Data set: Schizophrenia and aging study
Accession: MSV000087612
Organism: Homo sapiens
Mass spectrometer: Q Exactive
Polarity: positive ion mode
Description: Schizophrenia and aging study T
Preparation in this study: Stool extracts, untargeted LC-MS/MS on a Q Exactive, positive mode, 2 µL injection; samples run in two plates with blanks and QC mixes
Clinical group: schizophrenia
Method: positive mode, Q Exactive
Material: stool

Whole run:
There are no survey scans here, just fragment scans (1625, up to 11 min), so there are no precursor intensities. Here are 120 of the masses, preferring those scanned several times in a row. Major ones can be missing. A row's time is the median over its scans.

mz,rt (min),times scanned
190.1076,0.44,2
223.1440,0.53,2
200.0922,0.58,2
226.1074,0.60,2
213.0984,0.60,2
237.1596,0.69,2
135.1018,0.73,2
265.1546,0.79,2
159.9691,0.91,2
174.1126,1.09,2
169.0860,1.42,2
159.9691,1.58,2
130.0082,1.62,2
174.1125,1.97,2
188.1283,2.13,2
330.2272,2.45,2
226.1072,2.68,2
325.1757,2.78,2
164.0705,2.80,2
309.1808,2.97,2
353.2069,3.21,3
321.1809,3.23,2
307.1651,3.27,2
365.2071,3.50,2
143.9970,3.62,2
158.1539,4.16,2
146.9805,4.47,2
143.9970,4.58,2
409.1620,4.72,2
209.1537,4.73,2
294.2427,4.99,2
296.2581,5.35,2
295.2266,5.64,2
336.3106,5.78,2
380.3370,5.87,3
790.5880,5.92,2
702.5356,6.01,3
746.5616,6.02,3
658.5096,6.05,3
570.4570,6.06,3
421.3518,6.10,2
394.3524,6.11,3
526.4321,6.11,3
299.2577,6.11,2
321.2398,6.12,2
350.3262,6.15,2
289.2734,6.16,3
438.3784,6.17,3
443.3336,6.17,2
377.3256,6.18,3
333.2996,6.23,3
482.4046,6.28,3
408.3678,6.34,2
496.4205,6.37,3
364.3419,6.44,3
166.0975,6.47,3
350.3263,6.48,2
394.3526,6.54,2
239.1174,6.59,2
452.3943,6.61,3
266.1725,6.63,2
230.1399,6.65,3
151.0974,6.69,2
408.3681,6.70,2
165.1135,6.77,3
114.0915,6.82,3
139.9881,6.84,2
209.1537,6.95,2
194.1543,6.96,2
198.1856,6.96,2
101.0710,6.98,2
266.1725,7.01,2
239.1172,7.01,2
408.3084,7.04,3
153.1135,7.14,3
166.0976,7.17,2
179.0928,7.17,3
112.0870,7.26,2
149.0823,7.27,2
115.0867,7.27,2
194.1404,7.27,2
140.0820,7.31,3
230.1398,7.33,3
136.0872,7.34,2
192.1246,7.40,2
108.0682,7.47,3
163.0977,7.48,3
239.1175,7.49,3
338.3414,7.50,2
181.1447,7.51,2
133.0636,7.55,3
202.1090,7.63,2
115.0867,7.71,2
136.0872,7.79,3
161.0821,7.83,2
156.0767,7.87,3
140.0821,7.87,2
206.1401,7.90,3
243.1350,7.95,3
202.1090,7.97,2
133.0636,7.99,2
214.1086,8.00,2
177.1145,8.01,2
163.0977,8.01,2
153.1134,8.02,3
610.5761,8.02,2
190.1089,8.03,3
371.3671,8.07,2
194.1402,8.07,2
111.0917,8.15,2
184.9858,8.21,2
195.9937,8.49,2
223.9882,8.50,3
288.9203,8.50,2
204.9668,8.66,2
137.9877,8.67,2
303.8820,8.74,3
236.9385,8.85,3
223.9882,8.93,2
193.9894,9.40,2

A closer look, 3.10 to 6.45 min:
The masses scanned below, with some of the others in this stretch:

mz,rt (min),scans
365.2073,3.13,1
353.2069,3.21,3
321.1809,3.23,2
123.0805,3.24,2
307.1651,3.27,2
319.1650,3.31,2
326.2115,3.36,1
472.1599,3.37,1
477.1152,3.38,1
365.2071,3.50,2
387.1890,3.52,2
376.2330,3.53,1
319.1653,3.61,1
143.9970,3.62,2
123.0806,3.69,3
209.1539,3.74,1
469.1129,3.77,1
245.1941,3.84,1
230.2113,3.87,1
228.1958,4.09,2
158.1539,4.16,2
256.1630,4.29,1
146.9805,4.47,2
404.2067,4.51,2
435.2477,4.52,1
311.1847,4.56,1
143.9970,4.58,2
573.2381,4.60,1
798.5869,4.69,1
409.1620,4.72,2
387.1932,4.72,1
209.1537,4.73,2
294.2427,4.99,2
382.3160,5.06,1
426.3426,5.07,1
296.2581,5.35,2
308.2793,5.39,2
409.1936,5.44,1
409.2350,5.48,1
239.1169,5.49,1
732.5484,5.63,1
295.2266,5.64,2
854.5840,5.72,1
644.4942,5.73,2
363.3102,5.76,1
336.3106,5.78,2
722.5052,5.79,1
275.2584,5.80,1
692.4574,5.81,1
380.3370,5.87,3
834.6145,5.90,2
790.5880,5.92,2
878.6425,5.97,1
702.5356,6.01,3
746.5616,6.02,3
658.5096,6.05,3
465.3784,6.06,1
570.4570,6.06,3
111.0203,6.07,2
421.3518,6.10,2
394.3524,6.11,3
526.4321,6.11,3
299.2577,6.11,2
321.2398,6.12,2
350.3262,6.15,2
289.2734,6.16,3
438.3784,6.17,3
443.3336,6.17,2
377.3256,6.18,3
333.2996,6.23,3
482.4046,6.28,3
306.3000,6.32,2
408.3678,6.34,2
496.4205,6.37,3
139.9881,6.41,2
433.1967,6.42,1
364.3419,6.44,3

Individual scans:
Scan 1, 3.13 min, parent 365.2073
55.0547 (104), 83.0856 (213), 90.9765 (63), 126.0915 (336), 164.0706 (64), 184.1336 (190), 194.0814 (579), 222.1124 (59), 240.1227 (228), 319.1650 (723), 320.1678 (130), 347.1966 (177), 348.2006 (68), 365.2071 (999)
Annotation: Best ion formula, uncertain: C19H29N2O5+. (p = 0.67).
Annotated peaks: 365.2071 C19H29N2O5+ (precursor); 347.1966 C19H27N2O4+ (H2O lost); 319.1650 C17H23N2O4+ (C2H6O lost); 240.1227 C12H18NO4+; 222.1124 C12H16NO3+; 194.0814 C10H12NO3+; 184.1336 C10H18NO2+; 164.0706 C9H10NO2+; 126.0915 C7H12NO+; 83.0856 C6H11+; 55.0547 C4H7+

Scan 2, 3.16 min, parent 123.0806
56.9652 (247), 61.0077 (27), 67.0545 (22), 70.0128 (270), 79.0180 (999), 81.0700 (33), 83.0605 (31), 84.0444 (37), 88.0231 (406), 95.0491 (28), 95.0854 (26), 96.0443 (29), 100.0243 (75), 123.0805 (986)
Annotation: C8H11O+; most likely C8H10O as [M+H]+. No structure assigned. (p = 0.99).
Annotated peaks: 123.0805 C8H11O+ (precursor); 79.0180 C5H3O+ (C3H8 lost)

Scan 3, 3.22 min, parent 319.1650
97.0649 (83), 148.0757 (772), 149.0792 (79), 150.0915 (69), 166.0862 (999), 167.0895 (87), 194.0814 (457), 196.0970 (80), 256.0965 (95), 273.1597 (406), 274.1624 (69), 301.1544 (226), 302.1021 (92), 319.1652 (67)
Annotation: C17H23N2O4+; most likely C17H22N2O4 as [M+H]+. No structure assigned. (p = 0.93).
Annotated peaks: 319.1652 C17H23N2O4+ (precursor); 301.1544 C17H21N2O3+ (H2O lost); 273.1597 C16H21N2O2+ (CH2O2 lost); 256.0965 C15H14NO3+; 196.0970 C10H14NO3+; 194.0814 C10H12NO3+; 166.0862 C9H12NO2+; 150.0915 C9H12NO+; 148.0757 C9H10NO+; 97.0649 C6H9O+

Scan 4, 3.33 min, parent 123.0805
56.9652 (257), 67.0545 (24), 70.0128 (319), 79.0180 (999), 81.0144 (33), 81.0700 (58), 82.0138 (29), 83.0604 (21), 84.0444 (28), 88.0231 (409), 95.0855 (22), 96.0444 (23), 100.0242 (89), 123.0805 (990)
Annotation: C8H11O+; most likely C8H10O as [M+H]+. No structure assigned. (p = 0.99).
Annotated peaks: 123.0805 C8H11O+ (precursor); 81.0700 C6H9+ (C2H2O lost); 79.0180 C5H3O+ (C3H8 lost)

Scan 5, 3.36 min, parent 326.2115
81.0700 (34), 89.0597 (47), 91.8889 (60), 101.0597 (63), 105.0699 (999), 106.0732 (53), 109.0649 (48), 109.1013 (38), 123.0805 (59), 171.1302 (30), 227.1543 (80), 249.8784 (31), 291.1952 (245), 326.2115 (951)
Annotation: Best ion formula, uncertain: C21H28NO2+. (p = 0.68).
Annotated peaks: 326.2115 C21H28NO2+ (precursor); 123.0805 C8H11O+; 109.0649 C7H9O+; 105.0699 C8H9+; 101.0597 C5H9O2+

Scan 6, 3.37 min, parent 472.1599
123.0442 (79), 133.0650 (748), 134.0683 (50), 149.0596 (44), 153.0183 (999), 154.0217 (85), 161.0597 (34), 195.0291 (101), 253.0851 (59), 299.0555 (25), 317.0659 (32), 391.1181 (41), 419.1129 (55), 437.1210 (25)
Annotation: Best ion formula, uncertain: C24H26NO9+. (p = 0.58).
Annotated peaks: 419.1129 C24H19O7+ (2 H2O + NH3 lost); 391.1181 C23H19O6+; 195.0291 C9H7O5+; 153.0183 C7H5O4+; 149.0596 C9H9O2+; 133.0650 C9H9O+; 123.0442 C7H7O2+

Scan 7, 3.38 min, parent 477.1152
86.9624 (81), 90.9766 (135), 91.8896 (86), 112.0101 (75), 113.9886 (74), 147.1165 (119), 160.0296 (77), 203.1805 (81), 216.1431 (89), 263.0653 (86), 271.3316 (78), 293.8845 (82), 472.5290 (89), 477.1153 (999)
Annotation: Composition C24H22NaO9+; not identified further. This ion alone may not settle the call.

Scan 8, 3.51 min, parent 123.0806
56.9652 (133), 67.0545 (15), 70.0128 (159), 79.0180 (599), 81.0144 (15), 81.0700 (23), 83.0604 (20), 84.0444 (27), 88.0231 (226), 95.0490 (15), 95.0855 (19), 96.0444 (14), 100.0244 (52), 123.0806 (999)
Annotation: C8H11O+; most likely C8H10O as [M+H]+. No structure assigned. (p = 0.99).
Annotated peaks: 123.0806 C8H11O+ (precursor); 79.0180 C5H3O+ (C3H8 lost)

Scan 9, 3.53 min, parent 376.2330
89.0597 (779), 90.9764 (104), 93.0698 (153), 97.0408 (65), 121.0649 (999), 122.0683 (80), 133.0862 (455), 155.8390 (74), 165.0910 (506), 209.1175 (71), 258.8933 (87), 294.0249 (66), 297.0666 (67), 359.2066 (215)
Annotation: [M+NH4]+ of C18H30O7, probably OCCOCCOCCOCCOCCOCCOc1ccccc1. (p = 0.75). Class: Phenol ethers.
Chance of each structure for C18H30O7 [M+NH4]+: OCCOCCOCCOCCOCCOCCOc1ccccc1 0.75; none of these 0.25
Annotated peaks: 359.2066 C18H31O7+ (NH3 lost); 165.0910 C10H13O2+; 133.0862 C6H13O3+; 121.0649 C8H9O+; 93.0698 C7H9+; 89.0597 C4H9O2+

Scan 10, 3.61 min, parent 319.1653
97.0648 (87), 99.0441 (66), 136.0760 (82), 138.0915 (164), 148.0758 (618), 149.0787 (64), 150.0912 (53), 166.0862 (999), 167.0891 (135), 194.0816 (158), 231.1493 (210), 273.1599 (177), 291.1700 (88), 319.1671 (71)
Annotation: C17H23N2O4+; most likely C17H22N2O4 as [M+H]+. No structure assigned. (p = 0.91).
Annotated peaks: 319.1671 C17H23N2O4+ (precursor); 291.1700 C16H23N2O3+ (CO lost); 273.1599 C16H21N2O2+ (CH2O2 lost); 231.1493 C14H19N2O+ (C3H4O3 lost); 194.0816 C10H12NO3+; 166.0862 C9H12NO2+; 150.0912 C9H12NO+; 148.0758 C9H10NO+; 138.0915 C8H12NO+; 136.0760 C8H10NO+; 99.0441 C5H7O2+; 97.0648 C6H9O+

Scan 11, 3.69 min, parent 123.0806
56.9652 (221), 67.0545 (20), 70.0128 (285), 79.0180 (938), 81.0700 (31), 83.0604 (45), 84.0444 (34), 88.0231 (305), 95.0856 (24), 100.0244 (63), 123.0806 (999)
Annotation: C8H11O+; most likely C8H10O as [M+H]+. No structure assigned. (p = 0.99).
Annotated peaks: 123.0806 C8H11O+ (precursor); 79.0180 C5H3O+ (C3H8 lost)

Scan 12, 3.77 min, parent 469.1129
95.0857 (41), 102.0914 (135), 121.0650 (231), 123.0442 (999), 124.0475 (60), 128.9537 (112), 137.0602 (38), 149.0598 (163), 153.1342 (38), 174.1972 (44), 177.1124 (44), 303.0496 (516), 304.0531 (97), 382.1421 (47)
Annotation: Small ions: 123.0442 C7H7O2+, 121.0650 C8H9O+, 102.0914 C5H12NO+. No confident formula. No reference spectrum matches.

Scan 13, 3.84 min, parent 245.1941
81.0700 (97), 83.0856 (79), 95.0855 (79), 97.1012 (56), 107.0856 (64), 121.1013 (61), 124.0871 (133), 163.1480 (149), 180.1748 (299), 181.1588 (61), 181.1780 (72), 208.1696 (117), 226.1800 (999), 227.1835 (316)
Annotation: C13H26NO3+; most likely C13H25NO3 as [M+H]+. No structure assigned. What was isolated is the M+1 isotope of that ion. (p = 0.76)

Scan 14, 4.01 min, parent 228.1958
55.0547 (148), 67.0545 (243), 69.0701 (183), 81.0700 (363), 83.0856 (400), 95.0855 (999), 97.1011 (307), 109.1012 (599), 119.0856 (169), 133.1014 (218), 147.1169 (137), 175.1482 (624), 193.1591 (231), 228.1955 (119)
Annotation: Composition C13H26NO2+; not identified further. (p = 1.00). Class: Fatty Acyls.
Annotated peaks: 228.1955 C13H26NO2+ (precursor); 193.1591 C13H21O+ (H2O + NH3 lost); 175.1482 C13H19+ (2 H2O + NH3 lost); 147.1169 C11H15+; 133.1014 C10H13+; 119.0856 C9H11+; 109.1012 C8H13+; 97.1011 C7H13+; 95.0855 C7H11+; 83.0856 C6H11+; 81.0700 C6H9+; 69.0701 C5H9+; 67.0545 C5H7+; 55.0547 C4H7+

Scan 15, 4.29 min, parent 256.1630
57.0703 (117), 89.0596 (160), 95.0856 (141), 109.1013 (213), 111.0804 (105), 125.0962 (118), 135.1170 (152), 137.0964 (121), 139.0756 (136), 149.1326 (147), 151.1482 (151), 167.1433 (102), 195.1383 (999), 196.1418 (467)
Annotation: Small ions: 89.0596 C4H9O2+, 57.0703 C4H9+. Often a marker: 89.0596 (polyethylene glycol unit); isomers are possible. No confident formula. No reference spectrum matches.

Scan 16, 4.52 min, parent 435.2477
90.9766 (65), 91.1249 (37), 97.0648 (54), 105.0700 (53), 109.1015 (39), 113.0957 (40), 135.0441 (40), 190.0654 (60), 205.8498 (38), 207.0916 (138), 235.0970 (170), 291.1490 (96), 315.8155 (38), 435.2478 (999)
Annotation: Small ions: 113.0957 C7H13O+, 109.1015 C8H13+, 105.0700 C8H9+, 97.0648 C6H9O+. No confident formula. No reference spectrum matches.

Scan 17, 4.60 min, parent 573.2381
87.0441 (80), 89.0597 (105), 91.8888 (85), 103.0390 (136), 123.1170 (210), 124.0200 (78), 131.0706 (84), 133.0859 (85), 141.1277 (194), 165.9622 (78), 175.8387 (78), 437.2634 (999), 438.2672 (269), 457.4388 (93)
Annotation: C33H34FN2O6+; most likely C33H33FN2O6 as [M+H]+. No structure assigned. This scan alone may not settle the call. (p = 0.90).
Annotated peaks: 437.2634 C32H34F+; 141.1277 C9H17O+; 131.0706 C6H11O3+; 124.0200 C6H3FNO+; 123.1170 C9H15+; 103.0390 C4H7O3+; 87.0441 C4H7O2+

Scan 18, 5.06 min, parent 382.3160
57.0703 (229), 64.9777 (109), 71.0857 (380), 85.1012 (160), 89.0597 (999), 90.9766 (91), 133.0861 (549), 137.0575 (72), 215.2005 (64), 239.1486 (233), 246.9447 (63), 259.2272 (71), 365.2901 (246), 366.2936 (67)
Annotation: [M+NH4]+ of C19H40O6; a weak lead is 3,6,9,12,15-Pentaoxatetracosan-1-ol, CCCCCCCCCOCCOCCOCCOCCOCCO or something close to it. (p = 0.51). Class: Organooxygen compounds.
Chance of each structure for C19H40O6 [M+NH4]+: 3,6,9,12,15-Pentaoxatetracosan-1-ol, CCCCCCCCCOCCOCCOCCOCCOCCO 0.37; CCC(C)CCCCCOCCOCCOCCOCCOCCO 0.07; CCCCCCC(C)COCCOCCOCCOCCOCCO 0.07; CCCC(C)CCCCOCCOCCOCCOCCOCCO 0.05; CCCCCC(C)CCOCCOCCOCCOCCOCCO 0.05; none of these 0.39
Annotated peaks: 365.2901 C19H41O6+ (NH3 lost); 239.1486 C10H23O6+; 133.0861 C6H13O3+; 89.0597 C4H9O2+; 85.1012 C6H13+; 71.0857 C5H11+; 57.0703 C4H9+

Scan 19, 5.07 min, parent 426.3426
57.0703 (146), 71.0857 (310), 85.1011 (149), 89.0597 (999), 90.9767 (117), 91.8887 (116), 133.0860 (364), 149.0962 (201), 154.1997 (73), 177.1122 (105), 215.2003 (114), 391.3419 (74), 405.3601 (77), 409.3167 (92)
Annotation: [M+NH4]+ of C21H44O7; a weak lead is CCCCCCCCCOCCOCCOCCOCCOCCOCCO or something close to it. (p = 0.51). Class: Organooxygen compounds.
Chance of each structure for C21H44O7 [M+NH4]+: CCCCCCCCCOCCOCCOCCOCCOCCOCCO 0.37; CC(C)CCCCCCOCCOCCOCCOCCOCCOCCO (in silico) 0.04; none of these 0.59
Annotated peaks: 409.3167 C21H45O7+ (NH3 lost); 215.2003 C13H27O2+; 177.1122 C8H17O4+; 149.0962 C10H13O+; 133.0860 C6H13O3+; 89.0597 C4H9O2+; 85.1011 C6H13+; 71.0857 C5H11+; 57.0703 C4H9+

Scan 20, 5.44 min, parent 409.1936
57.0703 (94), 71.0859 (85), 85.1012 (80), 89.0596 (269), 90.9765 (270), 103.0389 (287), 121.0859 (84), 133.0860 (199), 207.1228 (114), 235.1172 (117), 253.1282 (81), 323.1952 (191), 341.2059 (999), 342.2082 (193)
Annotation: Small ions: 133.0860 C6H13O3+, 121.0859 C5H13O3+, 103.0389 C4H7O3+, 89.0596 C4H9O2+, 85.1012 C6H13+, 71.0859 C5H11+, 57.0703 C4H9+. Often a marker: 133.0860 (polyethylene glycol unit), 89.0596 (polyethylene glycol unit); isomers are possible. No confident formula. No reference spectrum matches.

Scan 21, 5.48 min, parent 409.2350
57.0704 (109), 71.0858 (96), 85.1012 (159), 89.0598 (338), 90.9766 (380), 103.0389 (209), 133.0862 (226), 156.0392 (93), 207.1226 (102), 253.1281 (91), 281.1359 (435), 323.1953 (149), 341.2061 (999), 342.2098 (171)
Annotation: Best ion formula, uncertain: C21H38KO5+. This ion alone may not settle the call.

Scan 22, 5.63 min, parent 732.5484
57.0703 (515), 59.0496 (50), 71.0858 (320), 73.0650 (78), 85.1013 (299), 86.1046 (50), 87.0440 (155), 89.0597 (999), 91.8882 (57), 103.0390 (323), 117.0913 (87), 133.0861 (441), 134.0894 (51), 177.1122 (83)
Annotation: C36H78NO13+; most likely C36H74O13 as [M+NH4]+. No structure assigned. (p = 0.88). Class: Organooxygen compounds.
Chance of each structure for C36H74O13 [M+NH4]+: CCCCCCCCCCCCOCCOCCOCCOCCOCCOCCOCCOCCOCCOCCOCCOCCO 0.46; none of these 0.54
Annotated peaks: 177.1122 C8H17O4+; 133.0861 C6H13O3+; 117.0913 C6H13O2+; 103.0390 C4H7O3+; 89.0597 C4H9O2+; 87.0440 C4H7O2+; 85.1013 C6H13+; 73.0650 C4H9O+; 71.0858 C5H11+; 59.0496 C3H7O+; 57.0703 C4H9+

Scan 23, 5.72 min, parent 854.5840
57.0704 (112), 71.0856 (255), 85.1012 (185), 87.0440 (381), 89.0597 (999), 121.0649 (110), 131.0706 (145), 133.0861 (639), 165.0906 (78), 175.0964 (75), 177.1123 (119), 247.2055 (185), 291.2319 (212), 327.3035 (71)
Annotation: [M+NH4]+ of C43H80O15; a weak lead is CCCCCCCCCc1ccc(OCCOCCOCCOCCOCCOCCOCCOCCOCCOCCOCCOCCOCCOCCO)cc1 or something close to it. (p = 0.52).
Chance of each structure for C43H80O15 [M+NH4]+: CCCCCCCCCc1ccc(OCCOCCOCCOCCOCCOCCOCCOCCOCCOCCOCCOCCOCCOCCO)cc1 0.33; CCC(C)CCC(CC)c1ccc(OCCOCCOCCOCCOCCOCCOCCOCCOCCOCCOCCOCCOCCOCCO)cc1 0.06; CCCCCCC(C)(C)c1ccc(OCCOCCOCCOCCOCCOCCOCCOCCOCCOCCOCCOCCOCCOCCO)cc1 0.04; none of these 0.57
Annotated peaks: 291.2319 C19H31O2+; 247.2055 C17H27O+; 177.1123 C8H17O4+; 175.0964 C8H15O4+; 165.0906 C10H13O2+; 133.0861 C6H13O3+; 131.0706 C6H11O3+; 121.0649 C8H9O+; 89.0597 C4H9O2+; 87.0440 C4H7O2+; 85.1012 C6H13+; 71.0856 C5H11+; 57.0704 C4H9+

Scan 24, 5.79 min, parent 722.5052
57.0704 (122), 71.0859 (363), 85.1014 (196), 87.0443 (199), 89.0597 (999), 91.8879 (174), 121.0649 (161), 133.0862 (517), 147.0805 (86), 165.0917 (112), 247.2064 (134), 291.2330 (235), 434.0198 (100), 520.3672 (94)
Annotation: [M+NH4]+ of C37H68O12; a weak lead is CCCCCCCCCc1ccc(OCCOCCOCCOCCOCCOCCOCCOCCOCCOCCOCCO)cc1 or something close to it. (p = 0.52). Class: Phenol ethers.
Chance of each structure for C37H68O12 [M+NH4]+: CCCCCCCCCc1ccc(OCCOCCOCCOCCOCCOCCOCCOCCOCCOCCOCCO)cc1 0.37; CCCCCCC(C)(C)c1ccc(OCCOCCOCCOCCOCCOCCOCCOCCOCCOCCOCCO)cc1 0.11; CCC(C)CCC(CC)c1ccc(OCCOCCOCCOCCOCCOCCOCCOCCOCCOCCOCCO)cc1 0.06; none of these 0.46
Annotated peaks: 247.2064 C17H27O+; 165.0917 C10H13O2+; 147.0805 C10H11O+; 133.0862 C6H13O3+; 121.0649 C8H9O+; 89.0597 C4H9O2+; 87.0443 C4H7O2+; 85.1014 C6H13+; 71.0859 C5H11+; 57.0704 C4H9+

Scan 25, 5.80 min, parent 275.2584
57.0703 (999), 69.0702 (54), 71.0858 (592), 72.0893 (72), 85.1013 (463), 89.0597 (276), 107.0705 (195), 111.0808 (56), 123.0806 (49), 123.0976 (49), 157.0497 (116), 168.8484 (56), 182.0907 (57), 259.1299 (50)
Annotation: [M+H]+ of C16H34O3; probably 2-(2-dodecoxyethoxy)ethanol, CCCCCCCCCCCCOCCOCCO or a near isomer. (p = 0.74). Class: Organooxygen compounds.
Annotated peaks: 111.0808 C7H11O+; 107.0705 C4H11O3+; 85.1013 C6H13+; 71.0858 C5H11+; 69.0702 C5H9+; 57.0703 C4H9+

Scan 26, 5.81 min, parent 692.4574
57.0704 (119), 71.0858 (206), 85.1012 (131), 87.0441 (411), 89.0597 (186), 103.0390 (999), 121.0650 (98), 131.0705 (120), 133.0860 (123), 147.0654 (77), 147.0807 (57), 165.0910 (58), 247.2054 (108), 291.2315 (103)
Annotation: [M+NH4]+ of C35H62O12; a weak lead is CCCCCCCCCc1ccc(OCCOCCOCCOCCOCCOCCOCCOCCOCCOCC(=O)O)cc1 or something close to it. (p = 0.53).
Chance of each structure for C35H62O12 [M+NH4]+: CCCCCCCCCc1ccc(OCCOCCOCCOCCOCCOCCOCCOCCOCCOCC(=O)O)cc1 0.42; CCC(C)CCC(CC)c1ccc(OCCOCCOCCOCCOCCOCCOCCOCCOCCOCC(=O)O)cc1 0.06; none of these 0.52
Annotated peaks: 291.2315 C19H31O2+; 247.2054 C17H27O+; 165.0910 C10H13O2+; 147.0807 C10H11O+; 147.0654 C6H11O4+; 133.0860 C6H13O3+; 131.0705 C6H11O3+; 121.0650 C8H9O+; 103.0390 C4H7O3+; 89.0597 C4H9O2+; 87.0441 C4H7O2+; 85.1012 C6H13+; 71.0858 C5H11+; 57.0704 C4H9+

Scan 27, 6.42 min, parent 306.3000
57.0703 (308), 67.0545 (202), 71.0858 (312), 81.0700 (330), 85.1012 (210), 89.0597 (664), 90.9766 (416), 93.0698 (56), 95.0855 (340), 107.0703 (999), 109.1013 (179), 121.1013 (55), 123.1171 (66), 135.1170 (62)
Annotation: [M+NH4]+ of C17H36O3; a weak lead is 2-(2-tridecoxyethoxy)ethanol, CCCCCCCCCCCCCOCCOCCO or something close to it. (p = 0.50).
Chance of each structure for C17H36O3 [M+NH4]+: 2-(2-tridecoxyethoxy)ethanol, CCCCCCCCCCCCCOCCOCCO 0.39; none of these 0.61
Annotated peaks: 135.1170 C10H15+; 123.1171 C9H15+; 121.1013 C9H13+; 109.1013 C8H13+; 107.0703 C4H11O3+; 95.0855 C7H11+; 93.0698 C7H9+; 85.1012 C6H13+; 81.0700 C6H9+; 71.0858 C5H11+; 67.0545 C5H7+; 57.0703 C4H9+

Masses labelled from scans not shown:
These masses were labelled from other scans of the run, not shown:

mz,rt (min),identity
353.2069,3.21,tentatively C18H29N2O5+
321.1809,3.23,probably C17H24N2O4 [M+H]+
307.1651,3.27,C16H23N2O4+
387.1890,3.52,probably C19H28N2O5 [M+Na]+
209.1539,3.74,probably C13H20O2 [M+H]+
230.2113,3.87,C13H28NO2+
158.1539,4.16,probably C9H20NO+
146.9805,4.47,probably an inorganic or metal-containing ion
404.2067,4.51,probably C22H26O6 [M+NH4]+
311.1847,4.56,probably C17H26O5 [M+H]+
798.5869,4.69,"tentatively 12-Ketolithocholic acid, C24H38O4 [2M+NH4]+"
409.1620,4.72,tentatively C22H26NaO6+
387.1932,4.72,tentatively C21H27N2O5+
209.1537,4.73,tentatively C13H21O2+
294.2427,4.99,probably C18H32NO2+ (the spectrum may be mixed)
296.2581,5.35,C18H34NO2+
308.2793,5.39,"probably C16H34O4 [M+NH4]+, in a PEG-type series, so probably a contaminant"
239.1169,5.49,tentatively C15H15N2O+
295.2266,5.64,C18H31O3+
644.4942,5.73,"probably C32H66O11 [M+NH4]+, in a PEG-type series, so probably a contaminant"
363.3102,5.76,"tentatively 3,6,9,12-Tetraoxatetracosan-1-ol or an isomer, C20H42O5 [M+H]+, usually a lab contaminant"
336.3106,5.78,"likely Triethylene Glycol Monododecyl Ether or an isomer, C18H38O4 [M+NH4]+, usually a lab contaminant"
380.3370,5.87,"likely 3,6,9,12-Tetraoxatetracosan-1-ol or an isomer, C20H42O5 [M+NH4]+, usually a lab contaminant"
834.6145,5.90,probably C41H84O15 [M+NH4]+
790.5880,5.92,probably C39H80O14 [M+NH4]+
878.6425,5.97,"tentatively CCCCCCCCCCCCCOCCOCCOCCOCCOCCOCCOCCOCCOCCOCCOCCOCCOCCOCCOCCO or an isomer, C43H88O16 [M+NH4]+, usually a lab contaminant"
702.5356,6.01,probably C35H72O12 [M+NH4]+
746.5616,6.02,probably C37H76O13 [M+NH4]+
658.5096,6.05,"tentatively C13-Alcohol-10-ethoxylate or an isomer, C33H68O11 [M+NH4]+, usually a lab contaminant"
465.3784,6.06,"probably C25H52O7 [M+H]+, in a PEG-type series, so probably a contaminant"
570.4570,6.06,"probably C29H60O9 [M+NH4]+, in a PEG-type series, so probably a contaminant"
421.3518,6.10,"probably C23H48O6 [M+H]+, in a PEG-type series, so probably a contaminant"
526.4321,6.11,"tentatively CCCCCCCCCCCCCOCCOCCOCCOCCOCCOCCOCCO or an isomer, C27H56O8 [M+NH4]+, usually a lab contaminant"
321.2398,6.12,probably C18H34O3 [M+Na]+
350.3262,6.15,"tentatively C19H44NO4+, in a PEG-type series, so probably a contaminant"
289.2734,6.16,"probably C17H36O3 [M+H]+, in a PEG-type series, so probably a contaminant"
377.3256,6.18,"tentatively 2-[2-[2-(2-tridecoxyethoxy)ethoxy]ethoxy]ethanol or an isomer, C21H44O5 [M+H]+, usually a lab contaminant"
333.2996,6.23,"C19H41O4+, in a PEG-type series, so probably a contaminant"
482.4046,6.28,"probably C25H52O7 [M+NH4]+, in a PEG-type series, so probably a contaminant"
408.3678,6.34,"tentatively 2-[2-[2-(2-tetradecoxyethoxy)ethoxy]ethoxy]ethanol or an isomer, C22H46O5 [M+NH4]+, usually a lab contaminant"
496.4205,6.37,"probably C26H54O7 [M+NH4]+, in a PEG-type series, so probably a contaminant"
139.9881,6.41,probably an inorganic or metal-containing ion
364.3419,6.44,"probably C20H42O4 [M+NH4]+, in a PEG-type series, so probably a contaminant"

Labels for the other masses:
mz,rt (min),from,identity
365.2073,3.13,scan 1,tentatively C19H29N2O5+
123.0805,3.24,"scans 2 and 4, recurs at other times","probably C8H10O [M+H]+ (perhaps background, or a peak's tail)"
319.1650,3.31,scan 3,probably C17H22N2O4 [M+H]+
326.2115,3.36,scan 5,tentatively C21H28NO2+
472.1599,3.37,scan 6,tentatively C24H26NO9+
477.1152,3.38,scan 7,probably C24H22NaO9+
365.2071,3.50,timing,probably [M+H]+ of the molecule that gives 387.1890 (C19H28N2O5)
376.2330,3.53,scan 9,"likely OCCOCCOCCOCCOCCOCCOc1ccccc1, C18H30O7 [M+NH4]+, usually a lab contaminant"
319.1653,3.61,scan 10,probably C17H22N2O4 [M+H]+
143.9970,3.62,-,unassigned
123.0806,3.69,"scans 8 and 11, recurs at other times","probably C8H10O [M+H]+ (perhaps background, or a peak's tail)"
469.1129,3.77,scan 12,unassigned
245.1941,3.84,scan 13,perhaps an isotope peak of C13H26NO3+
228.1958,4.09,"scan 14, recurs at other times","C13H26NO2+ (perhaps background, or a peak's tail)"
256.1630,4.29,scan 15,unassigned
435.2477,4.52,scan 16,unassigned
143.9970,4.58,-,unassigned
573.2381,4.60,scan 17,probably C33H33FN2O6 [M+H]+
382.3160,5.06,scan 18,"tentatively 3,6,9,12,15-Pentaoxatetracosan-1-ol or an isomer, C19H40O6 [M+NH4]+, usually a lab contaminant"
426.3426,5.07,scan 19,"tentatively CCCCCCCCCOCCOCCOCCOCCOCCOCCO or an isomer, C21H44O7 [M+NH4]+, usually a lab contaminant"
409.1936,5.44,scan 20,unassigned
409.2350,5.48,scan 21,tentatively C21H38KO5+
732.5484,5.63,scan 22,"probably C36H74O13 [M+NH4]+, in a PEG-type series, so probably a contaminant"
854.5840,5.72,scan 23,"tentatively CCCCCCCCCc1ccc(OCCOCCOCCOCCOCCOCCOCCOCCOCCOCCOCCOCCOCCOCCO)cc1 or an isomer, C43H80O15 [M+NH4]+, usually a lab contaminant"
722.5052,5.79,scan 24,"tentatively CCCCCCCCCc1ccc(OCCOCCOCCOCCOCCOCCOCCOCCOCCOCCOCCO)cc1 or an isomer, C37H68O12 [M+NH4]+, usually a lab contaminant"
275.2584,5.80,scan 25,"likely 2-(2-dodecoxyethoxy)ethanol or an isomer, C16H34O3 [M+H]+, usually a lab contaminant"
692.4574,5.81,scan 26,"tentatively CCCCCCCCCc1ccc(OCCOCCOCCOCCOCCOCCOCCOCCOCCOCC(=O)O)cc1 or an isomer, C35H62O12 [M+NH4]+, usually a lab contaminant"
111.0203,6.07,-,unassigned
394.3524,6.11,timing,"probably [M+NH4]+ of the molecule that gives 377.3256 (C21H44O5), usually a lab contaminant"
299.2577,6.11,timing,probably [M+H]+ of the molecule that gives 321.2398 (C18H34O3)
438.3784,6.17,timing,"probably [M+NH4]+ of the molecule that gives 421.3518 (C23H48O6), in a PEG-type series, so probably a contaminant"
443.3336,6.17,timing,"probably [M+Na]+ of the molecule that gives 421.3518 (C23H48O6), in a PEG-type series, so probably a contaminant"
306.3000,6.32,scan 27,"tentatively 2-(2-tridecoxyethoxy)ethanol or an isomer, C17H36O3 [M+NH4]+, usually a lab contaminant"
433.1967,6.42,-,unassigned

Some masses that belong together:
- At 3.52 min, 2 masses probably come from one molecule, C19H28N2O5: 387.1890 [M+Na]+ and 365.2071 [M+H]+.
- At 6.10 min, 3 masses probably come from one molecule, C23H48O6, in a PEG-type series, so probably a contaminant: 421.3518 [M+H]+, 443.3336 [M+Na]+ and 438.3784 [M+NH4]+.
- At 6.12 min, 2 masses probably come from one molecule, C18H34O3: 321.2398 [M+Na]+ and 299.2577 [M+H]+.
- At 6.18 min, 2 masses probably come from one molecule, tentatively 2-[2-[2-(2-tridecoxyethoxy)ethoxy]ethoxy]ethanol or an isomer (C21H44O5), usually a lab contaminant: 377.3256 [M+H]+ and 394.3524 [M+NH4]+.